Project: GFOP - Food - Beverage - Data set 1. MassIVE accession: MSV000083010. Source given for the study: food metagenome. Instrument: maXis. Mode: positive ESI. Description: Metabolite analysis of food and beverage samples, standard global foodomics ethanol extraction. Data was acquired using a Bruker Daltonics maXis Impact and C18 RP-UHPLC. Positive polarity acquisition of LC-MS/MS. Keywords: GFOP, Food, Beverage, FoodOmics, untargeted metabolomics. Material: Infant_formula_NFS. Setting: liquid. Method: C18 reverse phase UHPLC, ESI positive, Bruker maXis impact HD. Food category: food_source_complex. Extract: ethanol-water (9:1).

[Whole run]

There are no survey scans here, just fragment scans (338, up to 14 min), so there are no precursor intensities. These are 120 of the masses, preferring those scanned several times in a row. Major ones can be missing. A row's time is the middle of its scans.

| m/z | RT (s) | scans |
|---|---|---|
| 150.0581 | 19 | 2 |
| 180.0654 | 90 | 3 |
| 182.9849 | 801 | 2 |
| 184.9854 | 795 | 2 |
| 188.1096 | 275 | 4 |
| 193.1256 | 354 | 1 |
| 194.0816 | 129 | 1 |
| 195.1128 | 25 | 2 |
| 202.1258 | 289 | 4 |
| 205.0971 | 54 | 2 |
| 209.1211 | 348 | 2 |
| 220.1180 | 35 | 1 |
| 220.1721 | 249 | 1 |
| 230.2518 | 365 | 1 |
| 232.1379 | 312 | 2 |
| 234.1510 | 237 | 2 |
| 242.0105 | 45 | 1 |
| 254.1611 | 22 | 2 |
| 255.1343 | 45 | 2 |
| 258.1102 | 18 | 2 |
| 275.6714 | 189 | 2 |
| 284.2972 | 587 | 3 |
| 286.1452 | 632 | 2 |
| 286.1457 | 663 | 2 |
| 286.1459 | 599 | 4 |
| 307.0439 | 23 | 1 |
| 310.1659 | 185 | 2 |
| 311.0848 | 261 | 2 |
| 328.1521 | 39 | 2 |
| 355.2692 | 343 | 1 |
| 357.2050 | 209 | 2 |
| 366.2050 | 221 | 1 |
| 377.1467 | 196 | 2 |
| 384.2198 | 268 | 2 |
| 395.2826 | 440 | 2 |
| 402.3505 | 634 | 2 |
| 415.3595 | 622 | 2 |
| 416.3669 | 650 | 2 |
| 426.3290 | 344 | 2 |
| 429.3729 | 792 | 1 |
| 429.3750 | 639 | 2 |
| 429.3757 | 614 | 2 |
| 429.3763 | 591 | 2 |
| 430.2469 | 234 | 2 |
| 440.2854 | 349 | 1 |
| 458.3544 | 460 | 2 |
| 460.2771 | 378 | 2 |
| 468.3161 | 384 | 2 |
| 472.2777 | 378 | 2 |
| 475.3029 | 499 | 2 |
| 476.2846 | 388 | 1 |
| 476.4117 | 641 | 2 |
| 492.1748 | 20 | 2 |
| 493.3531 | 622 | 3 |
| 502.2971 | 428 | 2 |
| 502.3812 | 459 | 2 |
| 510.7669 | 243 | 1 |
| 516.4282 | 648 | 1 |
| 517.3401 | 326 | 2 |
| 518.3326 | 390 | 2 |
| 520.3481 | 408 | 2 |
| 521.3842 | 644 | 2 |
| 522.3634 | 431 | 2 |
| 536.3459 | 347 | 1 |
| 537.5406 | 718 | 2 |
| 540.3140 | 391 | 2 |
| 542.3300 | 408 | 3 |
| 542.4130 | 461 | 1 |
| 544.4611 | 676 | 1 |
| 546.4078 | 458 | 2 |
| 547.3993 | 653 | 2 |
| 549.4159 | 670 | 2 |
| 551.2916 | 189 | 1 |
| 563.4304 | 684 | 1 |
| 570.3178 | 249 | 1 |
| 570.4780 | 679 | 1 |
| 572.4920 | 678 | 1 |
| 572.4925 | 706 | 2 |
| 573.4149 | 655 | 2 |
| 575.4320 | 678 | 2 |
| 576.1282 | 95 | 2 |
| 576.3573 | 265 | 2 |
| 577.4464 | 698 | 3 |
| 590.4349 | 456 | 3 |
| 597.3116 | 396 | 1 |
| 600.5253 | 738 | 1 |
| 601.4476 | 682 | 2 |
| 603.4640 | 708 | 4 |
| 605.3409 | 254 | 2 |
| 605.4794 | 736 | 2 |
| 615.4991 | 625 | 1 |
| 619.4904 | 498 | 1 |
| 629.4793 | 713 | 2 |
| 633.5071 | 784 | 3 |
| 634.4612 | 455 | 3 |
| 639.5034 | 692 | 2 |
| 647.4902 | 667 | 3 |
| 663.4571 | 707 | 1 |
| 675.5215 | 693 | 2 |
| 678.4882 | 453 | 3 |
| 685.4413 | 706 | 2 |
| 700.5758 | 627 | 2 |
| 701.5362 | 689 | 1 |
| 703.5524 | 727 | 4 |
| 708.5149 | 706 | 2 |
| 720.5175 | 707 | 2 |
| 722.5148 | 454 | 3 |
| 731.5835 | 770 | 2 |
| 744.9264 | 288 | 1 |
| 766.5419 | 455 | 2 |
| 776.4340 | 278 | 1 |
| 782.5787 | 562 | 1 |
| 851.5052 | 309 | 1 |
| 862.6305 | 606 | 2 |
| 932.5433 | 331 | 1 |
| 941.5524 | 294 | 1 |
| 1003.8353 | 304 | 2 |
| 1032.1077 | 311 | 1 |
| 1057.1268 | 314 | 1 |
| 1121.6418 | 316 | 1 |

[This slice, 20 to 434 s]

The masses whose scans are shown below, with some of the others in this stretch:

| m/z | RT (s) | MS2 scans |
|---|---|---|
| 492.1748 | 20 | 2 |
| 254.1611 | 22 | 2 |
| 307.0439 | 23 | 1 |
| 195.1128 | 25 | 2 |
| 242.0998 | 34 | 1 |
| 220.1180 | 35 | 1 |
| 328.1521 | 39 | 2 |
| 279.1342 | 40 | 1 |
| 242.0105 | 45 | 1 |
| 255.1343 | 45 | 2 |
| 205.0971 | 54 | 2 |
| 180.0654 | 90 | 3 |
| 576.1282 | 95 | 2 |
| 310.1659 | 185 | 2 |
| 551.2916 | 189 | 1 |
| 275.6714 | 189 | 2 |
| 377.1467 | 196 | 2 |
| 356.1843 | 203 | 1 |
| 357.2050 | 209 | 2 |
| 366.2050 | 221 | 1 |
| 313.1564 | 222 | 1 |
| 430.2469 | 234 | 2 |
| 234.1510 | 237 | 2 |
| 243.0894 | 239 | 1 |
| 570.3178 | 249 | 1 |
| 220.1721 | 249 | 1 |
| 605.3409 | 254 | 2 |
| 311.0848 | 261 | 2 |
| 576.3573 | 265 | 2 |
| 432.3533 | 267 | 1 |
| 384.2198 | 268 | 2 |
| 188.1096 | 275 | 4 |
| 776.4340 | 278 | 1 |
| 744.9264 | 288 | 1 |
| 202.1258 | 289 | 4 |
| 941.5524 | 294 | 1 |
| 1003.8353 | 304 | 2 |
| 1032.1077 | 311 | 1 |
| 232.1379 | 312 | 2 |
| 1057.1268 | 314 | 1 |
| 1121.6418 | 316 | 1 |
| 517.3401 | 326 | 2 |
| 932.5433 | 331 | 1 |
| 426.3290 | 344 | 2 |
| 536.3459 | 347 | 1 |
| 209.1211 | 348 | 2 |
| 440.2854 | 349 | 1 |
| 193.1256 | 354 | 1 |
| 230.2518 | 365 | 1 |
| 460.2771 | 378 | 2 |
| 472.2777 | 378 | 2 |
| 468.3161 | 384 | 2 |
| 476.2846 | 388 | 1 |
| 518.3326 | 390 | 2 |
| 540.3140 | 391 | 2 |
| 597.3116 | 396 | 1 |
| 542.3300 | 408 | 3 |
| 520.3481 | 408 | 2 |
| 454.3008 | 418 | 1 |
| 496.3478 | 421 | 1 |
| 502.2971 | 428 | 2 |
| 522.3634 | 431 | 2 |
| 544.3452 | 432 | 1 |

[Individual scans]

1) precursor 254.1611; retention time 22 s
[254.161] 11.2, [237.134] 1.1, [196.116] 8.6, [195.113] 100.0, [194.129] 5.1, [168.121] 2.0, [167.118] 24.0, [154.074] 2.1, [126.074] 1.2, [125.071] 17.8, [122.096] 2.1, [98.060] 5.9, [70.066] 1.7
Tentatively Verpacamide A, NC(N)=NCCCC1NC(=O)C2CCCN2C1=O or a related isomer (C11H19N5O2, [M+H]+). Class: Carboxylic acids and derivatives.
Peak assignments: m/z 254.161 precursor; m/z 195.113 C10H15N2O2+ (loss of CH5N3); m/z 194.129 C10H16N3O+ (loss of CH4N2O); m/z 167.118 C9H15N2O+ (loss of C2H5N3O); m/z 125.071 C6H9N2O+; m/z 98.060 C5H8NO+

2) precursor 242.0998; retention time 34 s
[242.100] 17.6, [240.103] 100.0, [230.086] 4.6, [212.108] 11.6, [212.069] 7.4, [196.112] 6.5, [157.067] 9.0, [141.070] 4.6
Tentative composition C9H17NNaO5+. This ion alone may not settle the call. Some main peaks are unassigned, so the spectrum may be mixed.

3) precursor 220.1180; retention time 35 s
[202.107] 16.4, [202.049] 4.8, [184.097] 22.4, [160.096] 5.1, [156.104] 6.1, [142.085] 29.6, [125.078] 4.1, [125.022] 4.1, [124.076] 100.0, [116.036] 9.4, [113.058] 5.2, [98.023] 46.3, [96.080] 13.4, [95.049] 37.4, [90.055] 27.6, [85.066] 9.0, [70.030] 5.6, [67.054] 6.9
Best structure, with high confidence: pantothenic acid, CC(C)(CO)C(O)C(=O)NCCC(=O)O (C9H17NO5, [M+H]+). Class: Organooxygen compounds.
Peak assignments: m/z 202.107 C9H16NO4+ (loss of H2O); m/z 184.097 C9H14NO3+ (loss of 2 H2O); m/z 160.096 C7H14NO3+ (loss of C2H4O2); m/z 142.085 C7H12NO2+ (loss of C2H6O3); m/z 125.022 C6H5O3+; m/z 124.076 C7H10NO+; m/z 113.058 C6H9O2+; m/z 98.023 C4H4NO2+; m/z 96.080 C6H10N+; m/z 95.049 C6H7O+; m/z 90.055 C3H8NO2+; m/z 85.066 C5H9O+; m/z 70.030 C3H4NO+; m/z 67.054 C5H7+
Chance of each structure for C9H17NO5 [M+H]+: pantothenic acid, CC(C)(CO)C(O)C(=O)NCCC(=O)O: 94%; not listed: 6%

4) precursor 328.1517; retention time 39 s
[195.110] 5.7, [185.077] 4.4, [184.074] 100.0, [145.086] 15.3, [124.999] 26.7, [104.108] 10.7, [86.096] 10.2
Ion C12H27NO7P+, likely [M+H]+ of C12H26NO7P; structure open. Class: Glycerophospholipids.
Peak assignments: m/z 184.074 C5H15NO4P+; m/z 145.086 C7H13O3+; m/z 124.999 C2H6O4P+; m/z 104.108 C5H14NO+; m/z 86.096 C5H12N+

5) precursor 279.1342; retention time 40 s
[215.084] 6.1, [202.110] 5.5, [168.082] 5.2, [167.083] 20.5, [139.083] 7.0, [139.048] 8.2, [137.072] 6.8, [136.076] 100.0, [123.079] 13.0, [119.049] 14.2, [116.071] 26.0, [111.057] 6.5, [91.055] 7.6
Tentatively tyrosyl-proline, NC(Cc1ccc(O)cc1)C(=O)N1CCCC1C(=O)O or a related isomer (C14H18N2O4, [M+H]+). Class: Carboxylic acids and derivatives.
Peak assignments: m/z 215.084 C12H11N2O2+; m/z 202.110 C9H16NO4+ (loss of C5H3N); m/z 168.082 C12H10N+; m/z 167.083 C8H11N2O2+; m/z 137.072 C7H9N2O+; m/z 136.076 C8H10NO+; m/z 123.079 C3H11N2O3+; m/z 119.049 C8H7O+; m/z 116.071 C5H10NO2+; m/z 111.057 C5H7N2O+; m/z 91.055 C7H7+

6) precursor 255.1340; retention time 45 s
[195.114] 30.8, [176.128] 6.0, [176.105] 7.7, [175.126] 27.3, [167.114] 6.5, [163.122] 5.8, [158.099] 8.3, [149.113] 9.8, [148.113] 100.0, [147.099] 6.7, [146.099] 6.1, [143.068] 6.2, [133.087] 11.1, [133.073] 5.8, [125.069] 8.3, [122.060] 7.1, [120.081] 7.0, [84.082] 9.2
Ion C12H19N2O4+, likely [M+H]+ of C12H18N2O4; structure open.
Peak assignments: m/z 195.114 C10H15N2O2+ (loss of C2H4O2); m/z 163.122 C10H15N2+ (loss of C2H4O4); m/z 148.113 C10H14N+; m/z 146.099 C10H12N+; m/z 133.087 C6H13O3+; m/z 122.060 C7H8NO+; m/z 120.081 C8H10N+; m/z 84.082 C5H10N+

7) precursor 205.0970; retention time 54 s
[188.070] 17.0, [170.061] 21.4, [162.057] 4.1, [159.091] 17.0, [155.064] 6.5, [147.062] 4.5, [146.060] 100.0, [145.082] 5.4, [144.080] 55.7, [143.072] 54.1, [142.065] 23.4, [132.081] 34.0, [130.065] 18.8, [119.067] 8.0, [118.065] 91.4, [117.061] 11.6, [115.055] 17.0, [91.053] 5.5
[M+H]+ of C11H12N2O2, probably Tryptophan, NC(Cc1c[nH]c2ccccc12)C(=O)O. Class: Indoles and derivatives.
Peak assignments: m/z 188.070 C11H10NO2+ (loss of NH3); m/z 170.061 C11H8NO+ (loss of H2O + NH3); m/z 162.057 C9H8NO2+ (loss of C2H5N); m/z 159.091 C10H11N2+ tryptophan immonium; m/z 146.060 C9H8NO+ (loss of C2H5NO); m/z 144.080 C10H10N+ (loss of CH3NO2); m/z 142.065 C10H8N+ (loss of CH5NO2); m/z 132.081 C9H10N+ (loss of C2H3NO2); m/z 130.065 C9H8N+ indolylmethyl (quinolinium); m/z 118.065 C8H8N+ (loss of C3H5NO2); m/z 115.055 C9H7+ (loss of C2H6N2O2); m/z 91.053 C7H7+
Chance of each structure for C11H12N2O2 [M+H]+: Tryptophan, NC(Cc1c[nH]c2ccccc12)C(=O)O: 72%; not listed: 28%

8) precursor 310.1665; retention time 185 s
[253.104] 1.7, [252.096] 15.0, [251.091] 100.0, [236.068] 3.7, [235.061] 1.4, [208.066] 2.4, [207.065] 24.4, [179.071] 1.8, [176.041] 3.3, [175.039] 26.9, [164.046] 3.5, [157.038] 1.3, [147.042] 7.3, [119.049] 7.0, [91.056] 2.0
Best structure, with high confidence: Sinapine, COc1cc(C=CC(=O)OCC[N+](C)(C)C)cc(OC)c1O (C16H24NO5, [M]+). Class: Cinnamic acids and derivatives. A better scan would help confirm this.
Peak assignments: m/z 251.091 C13H15O5+ (loss of C3H9N); m/z 207.065 C11H11O4+; m/z 119.049 C8H7O+
Chance of each structure for C16H24NO5 [M]+: Sinapine, COc1cc(C=CC(=O)OCC[N+](C)(C)C)cc(OC)c1O: 91%; not listed: 9%

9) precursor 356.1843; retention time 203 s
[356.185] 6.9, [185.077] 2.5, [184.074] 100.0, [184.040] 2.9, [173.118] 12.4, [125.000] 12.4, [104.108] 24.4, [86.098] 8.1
Likely the lipid LPC 6:0 (C14H30NO7P, [M+H]+).
Peak assignments: m/z 356.185 precursor; m/z 173.118 C9H17O3+; m/z 125.000 C2H6O4P+; m/z 104.108 C5H14NO+; m/z 86.098 C5H12N+

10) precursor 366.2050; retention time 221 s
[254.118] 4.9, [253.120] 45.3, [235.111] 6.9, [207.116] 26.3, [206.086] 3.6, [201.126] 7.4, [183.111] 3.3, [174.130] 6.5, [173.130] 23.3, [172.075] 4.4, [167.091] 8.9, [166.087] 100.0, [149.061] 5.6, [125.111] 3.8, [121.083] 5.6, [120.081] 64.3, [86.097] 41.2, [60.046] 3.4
Ion C18H28N3O5+, likely [M+H]+ of C18H27N3O5; structure open. Class: Polypeptides.
Peak assignments: m/z 254.118 C16H16NO2+; m/z 235.111 C17H15O+; m/z 207.116 C16H15+; m/z 173.130 C8H17N2O2+; m/z 172.075 C11H10NO+; m/z 166.087 C9H12NO2+; m/z 149.061 C9H9O2+; m/z 120.081 C8H10N+; m/z 86.097 C5H12N+
Chance of each structure for C18H27N3O5 [M+H]+: Leu-Ser-Phe, CC(C)CC(N)C(=O)NC(CO)C(=O)NC(Cc1ccccc1)C(=O)O: 21%; Ile-Ser-Phe, CCC(C)C(N)C(=O)NC(CO)C(=O)NC(Cc1ccccc1)C(=O)O: 9%; not listed: 70%

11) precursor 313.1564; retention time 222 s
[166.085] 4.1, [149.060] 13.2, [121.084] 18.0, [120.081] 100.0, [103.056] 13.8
Tentatively Phe-Phe, NC(Cc1ccccc1)C(=O)NC(Cc1ccccc1)C(=O)O or a related isomer (C18H20N2O3, [M+H]+). Class: Carboxylic acids and derivatives.
Peak assignments: m/z 149.060 C9H9O2+; m/z 120.081 C8H10N+; m/z 103.056 C8H7+

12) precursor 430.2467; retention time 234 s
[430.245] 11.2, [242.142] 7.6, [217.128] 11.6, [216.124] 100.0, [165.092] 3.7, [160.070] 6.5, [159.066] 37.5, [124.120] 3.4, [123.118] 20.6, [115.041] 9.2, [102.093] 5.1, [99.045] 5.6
[M+H]+ of C21H35NO8, probably COC(=O)CCC(=O)OCCN1C(C)(C)CC(OC(=O)CCC(=O)OC)CC1(C)C. Class: Carboxylic acids and derivatives.
Peak assignments: m/z 430.245 precursor; m/z 216.124 C10H18NO4+; m/z 159.066 C7H11O4+; m/z 123.118 C9H15+; m/z 115.041 C5H7O3+; m/z 102.093 C5H12NO+; m/z 99.045 C5H7O2+
Chance of each structure for C21H35NO8 [M+H]+: COC(=O)CCC(=O)OCCN1C(C)(C)CC(OC(=O)CCC(=O)OC)CC1(C)C: 78%; not listed: 22%

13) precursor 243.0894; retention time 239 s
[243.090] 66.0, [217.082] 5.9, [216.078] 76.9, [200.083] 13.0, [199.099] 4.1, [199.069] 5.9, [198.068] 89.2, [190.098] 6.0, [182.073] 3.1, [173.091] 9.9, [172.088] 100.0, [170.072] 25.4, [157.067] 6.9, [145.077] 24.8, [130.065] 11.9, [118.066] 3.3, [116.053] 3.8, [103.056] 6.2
[M+H]+ of C12H10N4O2, probably lumichrome, Cc1cc2nc3[nH]c(=O)[nH]c(=O)c3nc2cc1C. Class: Pteridines and derivatives.
Peak assignments: m/z 243.090 precursor; m/z 216.078 C11H10N3O2+ (loss of HCN); m/z 200.083 C11H10N3O+ (loss of HNCO); m/z 199.099 C11H11N4+ (loss of CO2); m/z 198.068 C11H8N3O+ (loss of CH3NO); m/z 172.088 C10H10N3+ (loss of C2HNO2); m/z 170.072 C10H8N3+ (loss of C2H3NO2); m/z 145.077 C9H9N2+ (loss of C3H2N2O2); m/z 130.065 C9H8N+; m/z 103.056 C8H7+
Chance of each structure for C12H10N4O2 [M+H]+: lumichrome, Cc1cc2nc3[nH]c(=O)[nH]c(=O)c3nc2cc1C: 89%; not listed: 11%

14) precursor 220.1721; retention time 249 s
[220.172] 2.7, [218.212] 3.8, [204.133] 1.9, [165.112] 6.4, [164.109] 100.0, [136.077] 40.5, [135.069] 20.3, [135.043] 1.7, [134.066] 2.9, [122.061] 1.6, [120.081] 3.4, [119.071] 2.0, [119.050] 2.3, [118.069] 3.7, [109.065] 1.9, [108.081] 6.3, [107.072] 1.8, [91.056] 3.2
Tentatively 6-Ethoxy-2,3,4-trimethyl-1,2,3,4-tetrahydroquinoline, CCOc1ccc2c(c1)C(C)CC(C)(C)N2 (C14H21NO, [M+H]+). Class: Quinolines and derivatives.
Peak assignments: m/z 220.172 precursor; m/z 164.109 C10H14NO+ (loss of C4H8); m/z 136.077 C8H10NO+ (loss of C6H12); m/z 108.081 C7H10N+
Chance of each structure for C14H21NO [M+H]+: 6-Ethoxy-2,3,4-trimethyl-1,2,3,4-tetrahydroquinoline, CCOc1ccc2c(c1)C(C)CC(C)(C)N2: 57%; 8-ethoxy-2,2,4-trimethyl-3,4-dihydro-1H-quinoline, CCOc1cccc2c1NC(C)(C)CC2C: 22%; 7-ethoxy-2,2,4-trimethyl-3,4-dihydro-1H-quinoline, CCOc1ccc2c(c1)NC(C)(C)CC2C: 5%; 7-ethoxy-1,1,3-trimethyl-2,3-dihydroinden-4-amine, CCOc1ccc(N)c2c1C(C)(C)CC2C: 4%; not listed: 12%

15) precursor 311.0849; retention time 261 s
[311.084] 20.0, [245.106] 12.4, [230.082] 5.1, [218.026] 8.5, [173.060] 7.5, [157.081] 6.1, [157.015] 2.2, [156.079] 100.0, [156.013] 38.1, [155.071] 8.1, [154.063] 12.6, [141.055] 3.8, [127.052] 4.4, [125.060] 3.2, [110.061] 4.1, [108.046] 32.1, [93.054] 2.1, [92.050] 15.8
Tentatively Sulfadimethoxine, COc1cc(NS(=O)(=O)c2ccc(N)cc2)nc(OC)n1 (C12H14N4O4S, [M+H]+). A better scan would help confirm this.
Peak assignments: m/z 311.084 precursor; m/z 245.106 C12H13N4O2+ (loss of H2O2S); m/z 156.013 C6H6NO2S+; m/z 155.071 C8H11O3+; m/z 127.052 C5H7N2O2+; m/z 110.061 C6H8NO+; m/z 108.046 C6H6NO+; m/z 92.050 C6H6N+
Chance of each structure for C12H14N4O4S [M+H]+: Sulfadimethoxine, COc1cc(NS(=O)(=O)c2ccc(N)cc2)nc(OC)n1: 60%; sulphamoprine, COc1cc(OC)nc(NS(=O)(=O)c2ccc(N)cc2)n1: 7%; Sulfadoxine, COc1ncnc(NS(=O)(=O)c2ccc(N)cc2)c1OC: 4%; not listed: 29%

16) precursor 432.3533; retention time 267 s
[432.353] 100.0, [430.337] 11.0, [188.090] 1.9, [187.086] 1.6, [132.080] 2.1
Tentative composition C27H46NO3+. Possibly formed in the source.

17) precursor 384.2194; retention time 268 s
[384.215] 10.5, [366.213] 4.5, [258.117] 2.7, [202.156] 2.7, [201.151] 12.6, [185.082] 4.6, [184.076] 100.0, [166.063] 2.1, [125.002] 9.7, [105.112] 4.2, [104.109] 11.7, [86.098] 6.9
Tentatively the lipid LPC 8:0 (C16H34NO7P, [M+H]+).
Peak assignments: m/z 384.215 precursor; m/z 185.082 C9H13O4+; m/z 125.002 C2H6O4P+; m/z 86.098 C5H12N+

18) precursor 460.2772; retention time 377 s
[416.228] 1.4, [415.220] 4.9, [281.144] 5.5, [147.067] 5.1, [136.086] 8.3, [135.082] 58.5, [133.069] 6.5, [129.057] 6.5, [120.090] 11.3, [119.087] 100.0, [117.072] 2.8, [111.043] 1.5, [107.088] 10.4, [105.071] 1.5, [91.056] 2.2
Tentative composition C21H44NNaO6P+. This ion alone may not settle the call.
Peak assignments: m/z 415.220 C19H37NaO6P+ (loss of C2H7N); m/z 135.082 C9H11O+; m/z 129.057 C6H9O3+; m/z 119.087 C9H11+

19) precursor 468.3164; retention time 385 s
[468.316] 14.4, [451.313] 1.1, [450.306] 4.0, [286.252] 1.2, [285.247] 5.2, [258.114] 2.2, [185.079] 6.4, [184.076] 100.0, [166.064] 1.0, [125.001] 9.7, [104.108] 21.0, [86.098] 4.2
Ion formula C22H47NO7P+; adduct and structure open. Class: Glycerophospholipids.
Peak assignments: m/z 184.076 C12H10NO+; m/z 125.001 C2H6O4P+; m/z 104.108 C5H14NO+; m/z 86.098 C5H12N+

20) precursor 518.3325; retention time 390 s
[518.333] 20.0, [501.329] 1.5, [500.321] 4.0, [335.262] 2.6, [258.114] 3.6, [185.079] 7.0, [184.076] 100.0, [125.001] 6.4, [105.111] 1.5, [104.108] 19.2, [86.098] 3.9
Ion C26H49NO7P+, likely [M+H]+ of C26H48NO7P; structure open. Class: Glycerophospholipids.
Peak assignments: m/z 184.076 C12H10NO+; m/z 125.001 C2H6O4P+; m/z 104.108 C5H14NO+

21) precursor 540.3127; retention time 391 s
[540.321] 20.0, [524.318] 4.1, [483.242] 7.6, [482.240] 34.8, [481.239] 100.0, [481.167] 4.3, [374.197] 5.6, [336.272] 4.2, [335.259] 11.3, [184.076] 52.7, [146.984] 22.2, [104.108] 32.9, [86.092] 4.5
Comes out with scan 20, and the two masses fit one molecule, C26H48NO7P, as [M+H]+ there and [M+Na]+ here. The ion is then C26H48NNaO7P+.
Peak assignments: m/z 481.239 C23H39NaO7P+ (loss of C3H9N); m/z 184.076 C12H10NO+; m/z 104.108 C5H14NO+

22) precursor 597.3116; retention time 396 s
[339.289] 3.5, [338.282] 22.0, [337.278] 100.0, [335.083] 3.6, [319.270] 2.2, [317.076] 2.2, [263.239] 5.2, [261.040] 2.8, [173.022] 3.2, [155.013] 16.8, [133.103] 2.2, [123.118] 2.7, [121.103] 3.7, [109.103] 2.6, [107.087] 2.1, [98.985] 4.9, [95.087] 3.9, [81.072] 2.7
Tentatively the lipid LPI 18:2 (C27H49O12P, [M+H]+). A better scan would help confirm this.
Peak assignments: m/z 337.278 C21H37O3+; m/z 263.239 C18H31O+; m/z 98.985 H4O4P+

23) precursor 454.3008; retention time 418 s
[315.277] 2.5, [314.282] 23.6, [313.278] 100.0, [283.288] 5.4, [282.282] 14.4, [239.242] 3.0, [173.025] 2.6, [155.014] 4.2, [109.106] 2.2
Likely the lipid LPE 16:0 (C21H44NO7P, [M+H]+).
Peak assignments: m/z 313.278 C19H37O3+; m/z 282.282 C18H36NO+

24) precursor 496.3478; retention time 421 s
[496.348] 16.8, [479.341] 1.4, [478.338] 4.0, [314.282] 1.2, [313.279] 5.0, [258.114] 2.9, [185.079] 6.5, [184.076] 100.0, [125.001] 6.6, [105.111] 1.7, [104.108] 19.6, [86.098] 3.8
Ion formula C24H51NO7P+; adduct and structure open. Class: Glycerophospholipids.
Peak assignments: m/z 184.076 C12H10NO+; m/z 125.001 C2H6O4P+; m/z 104.108 C5H14NO+

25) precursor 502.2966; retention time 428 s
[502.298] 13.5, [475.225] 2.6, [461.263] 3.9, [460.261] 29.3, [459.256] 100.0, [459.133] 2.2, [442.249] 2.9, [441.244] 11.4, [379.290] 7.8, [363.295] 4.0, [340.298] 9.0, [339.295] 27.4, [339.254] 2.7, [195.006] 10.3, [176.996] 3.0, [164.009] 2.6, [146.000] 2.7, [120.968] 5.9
Ion formula C23H46NNaO7P+; adduct and structure open. Some main peaks are unassigned, so the spectrum may be mixed.

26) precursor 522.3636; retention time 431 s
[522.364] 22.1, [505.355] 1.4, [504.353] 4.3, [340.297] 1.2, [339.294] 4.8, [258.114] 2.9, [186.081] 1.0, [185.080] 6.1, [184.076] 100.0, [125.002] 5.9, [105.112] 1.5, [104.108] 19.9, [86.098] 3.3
Ion formula C26H53NO7P+; adduct and structure open. Class: Glycerophospholipids.
Peak assignments: m/z 184.076 C12H10NO+; m/z 125.002 C2H6O4P+; m/z 104.108 C5H14NO+

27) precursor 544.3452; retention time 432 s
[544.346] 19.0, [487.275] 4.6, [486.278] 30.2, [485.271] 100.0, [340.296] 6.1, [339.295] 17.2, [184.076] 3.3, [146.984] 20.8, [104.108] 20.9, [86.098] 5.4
Tentatively the lipid LPC 18:1 (C26H52NO7P, [M+Na]+).
Peak assignments: m/z 485.271 C23H43NaO7P+ (loss of C3H9N); m/z 146.984 C4H4O4P+; m/z 104.108 C5H14NO+; m/z 86.098 C5H12N+

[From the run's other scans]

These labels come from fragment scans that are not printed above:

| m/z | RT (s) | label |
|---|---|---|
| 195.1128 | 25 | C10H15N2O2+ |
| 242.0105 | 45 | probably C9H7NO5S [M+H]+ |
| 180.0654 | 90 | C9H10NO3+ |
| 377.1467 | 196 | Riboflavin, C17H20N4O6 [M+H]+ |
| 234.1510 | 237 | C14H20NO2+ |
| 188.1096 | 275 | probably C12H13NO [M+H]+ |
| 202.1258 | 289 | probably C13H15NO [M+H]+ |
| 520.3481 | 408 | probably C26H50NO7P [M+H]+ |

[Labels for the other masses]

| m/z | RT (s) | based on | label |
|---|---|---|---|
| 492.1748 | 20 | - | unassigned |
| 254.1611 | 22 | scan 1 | tentatively Verpacamide A or an isomer, C11H19N5O2 [M+H]+ |
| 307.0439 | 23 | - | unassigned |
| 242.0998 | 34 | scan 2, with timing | probably [M+Na]+ of the molecule that gives 220.1180 (pantothenic acid) |
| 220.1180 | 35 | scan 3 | pantothenic acid, C9H17NO5 [M+H]+ |
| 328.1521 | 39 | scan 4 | probably C12H26NO7P [M+H]+ |
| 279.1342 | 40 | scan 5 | tentatively tyrosyl-proline or an isomer, C14H18N2O4 [M+H]+ |
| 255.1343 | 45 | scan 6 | probably C12H18N2O4 [M+H]+ |
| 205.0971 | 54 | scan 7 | likely Tryptophan, C11H12N2O2 [M+H]+ |
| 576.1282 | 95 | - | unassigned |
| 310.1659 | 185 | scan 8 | likely Sinapine, C16H24NO5 [M]+ |
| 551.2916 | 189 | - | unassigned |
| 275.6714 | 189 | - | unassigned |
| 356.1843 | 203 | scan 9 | likely LPC 6:0, C14H30NO7P [M+H]+ |
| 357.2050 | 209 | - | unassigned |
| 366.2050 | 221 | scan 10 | probably C18H27N3O5 [M+H]+ |
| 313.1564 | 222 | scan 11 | tentatively Phe-Phe or an isomer, C18H20N2O3 [M+H]+ |
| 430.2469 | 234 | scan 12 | likely COC(=O)CCC(=O)OCCN1C(C)(C)CC(OC(=O)CCC(=O)OC)CC1(C)C, C21H35NO8 [M+H]+, usually a lab contaminant |
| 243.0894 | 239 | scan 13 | likely lumichrome, C12H10N4O2 [M+H]+ |
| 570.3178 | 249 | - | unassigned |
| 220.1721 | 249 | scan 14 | tentatively 6-Ethoxy-2,3,4-trimethyl-1,2,3,4-tetrahydroquinoline, C14H21NO [M+H]+, usually a lab contaminant |
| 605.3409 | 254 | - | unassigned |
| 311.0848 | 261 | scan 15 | tentatively Sulfadimethoxine, C12H14N4O4S [M+H]+, often an added standard |
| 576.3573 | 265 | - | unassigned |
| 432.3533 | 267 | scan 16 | tentatively C27H46NO3+ |
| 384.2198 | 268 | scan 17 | tentatively LPC 8:0, C16H34NO7P [M+H]+ |
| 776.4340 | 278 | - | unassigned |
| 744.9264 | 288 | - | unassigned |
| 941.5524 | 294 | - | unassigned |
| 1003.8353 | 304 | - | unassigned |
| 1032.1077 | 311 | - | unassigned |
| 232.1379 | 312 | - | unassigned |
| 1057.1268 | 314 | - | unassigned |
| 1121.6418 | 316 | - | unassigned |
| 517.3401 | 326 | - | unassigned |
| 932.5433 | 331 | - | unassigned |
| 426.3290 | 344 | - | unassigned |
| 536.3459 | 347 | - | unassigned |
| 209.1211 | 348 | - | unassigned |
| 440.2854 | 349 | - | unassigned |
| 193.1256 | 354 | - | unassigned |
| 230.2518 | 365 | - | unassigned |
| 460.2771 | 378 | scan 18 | tentatively C21H44NNaO6P+ |
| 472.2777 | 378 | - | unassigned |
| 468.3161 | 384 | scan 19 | C22H47NO7P+ |
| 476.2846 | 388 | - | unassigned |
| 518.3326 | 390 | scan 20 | probably C26H48NO7P [M+H]+ |
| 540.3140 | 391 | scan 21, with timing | probably [M+Na]+ of the molecule that gives 518.3326 (C26H48NO7P) |
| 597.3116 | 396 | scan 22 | tentatively LPI 18:2, C27H49O12P [M+H]+ |
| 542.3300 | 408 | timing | probably [M+Na]+ of the molecule that gives 520.3481 (C26H50NO7P) |
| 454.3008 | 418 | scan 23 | likely LPE 16:0, C21H44NO7P [M+H]+ |
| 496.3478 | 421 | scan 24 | C24H51NO7P+ |
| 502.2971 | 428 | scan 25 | probably C23H46NNaO7P+ (the spectrum may be mixed) |
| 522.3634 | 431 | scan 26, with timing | probably [M+H]+ of the molecule that gives 544.3452 (tentatively LPC 18:1) |
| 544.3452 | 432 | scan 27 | tentatively LPC 18:1, C26H52NO7P [M+Na]+ |

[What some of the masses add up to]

- At 35 s, 2 masses probably come from one molecule, pantothenic acid (C9H17NO5): 220.1180 [M+H]+ and 242.0998 [M+Na]+.
- At 390 s, 2 masses probably come from one molecule, C26H48NO7P: 518.3326 [M+H]+ and 540.3140 [M+Na]+.
- At 408 s, 2 masses probably come from one molecule, C26H50NO7P: 520.3481 [M+H]+ and 542.3300 [M+Na]+.
- At 432 s, 2 masses probably come from one molecule, tentatively LPC 18:1 (C26H52NO7P): 544.3452 [M+Na]+ and 522.3634 [M+H]+.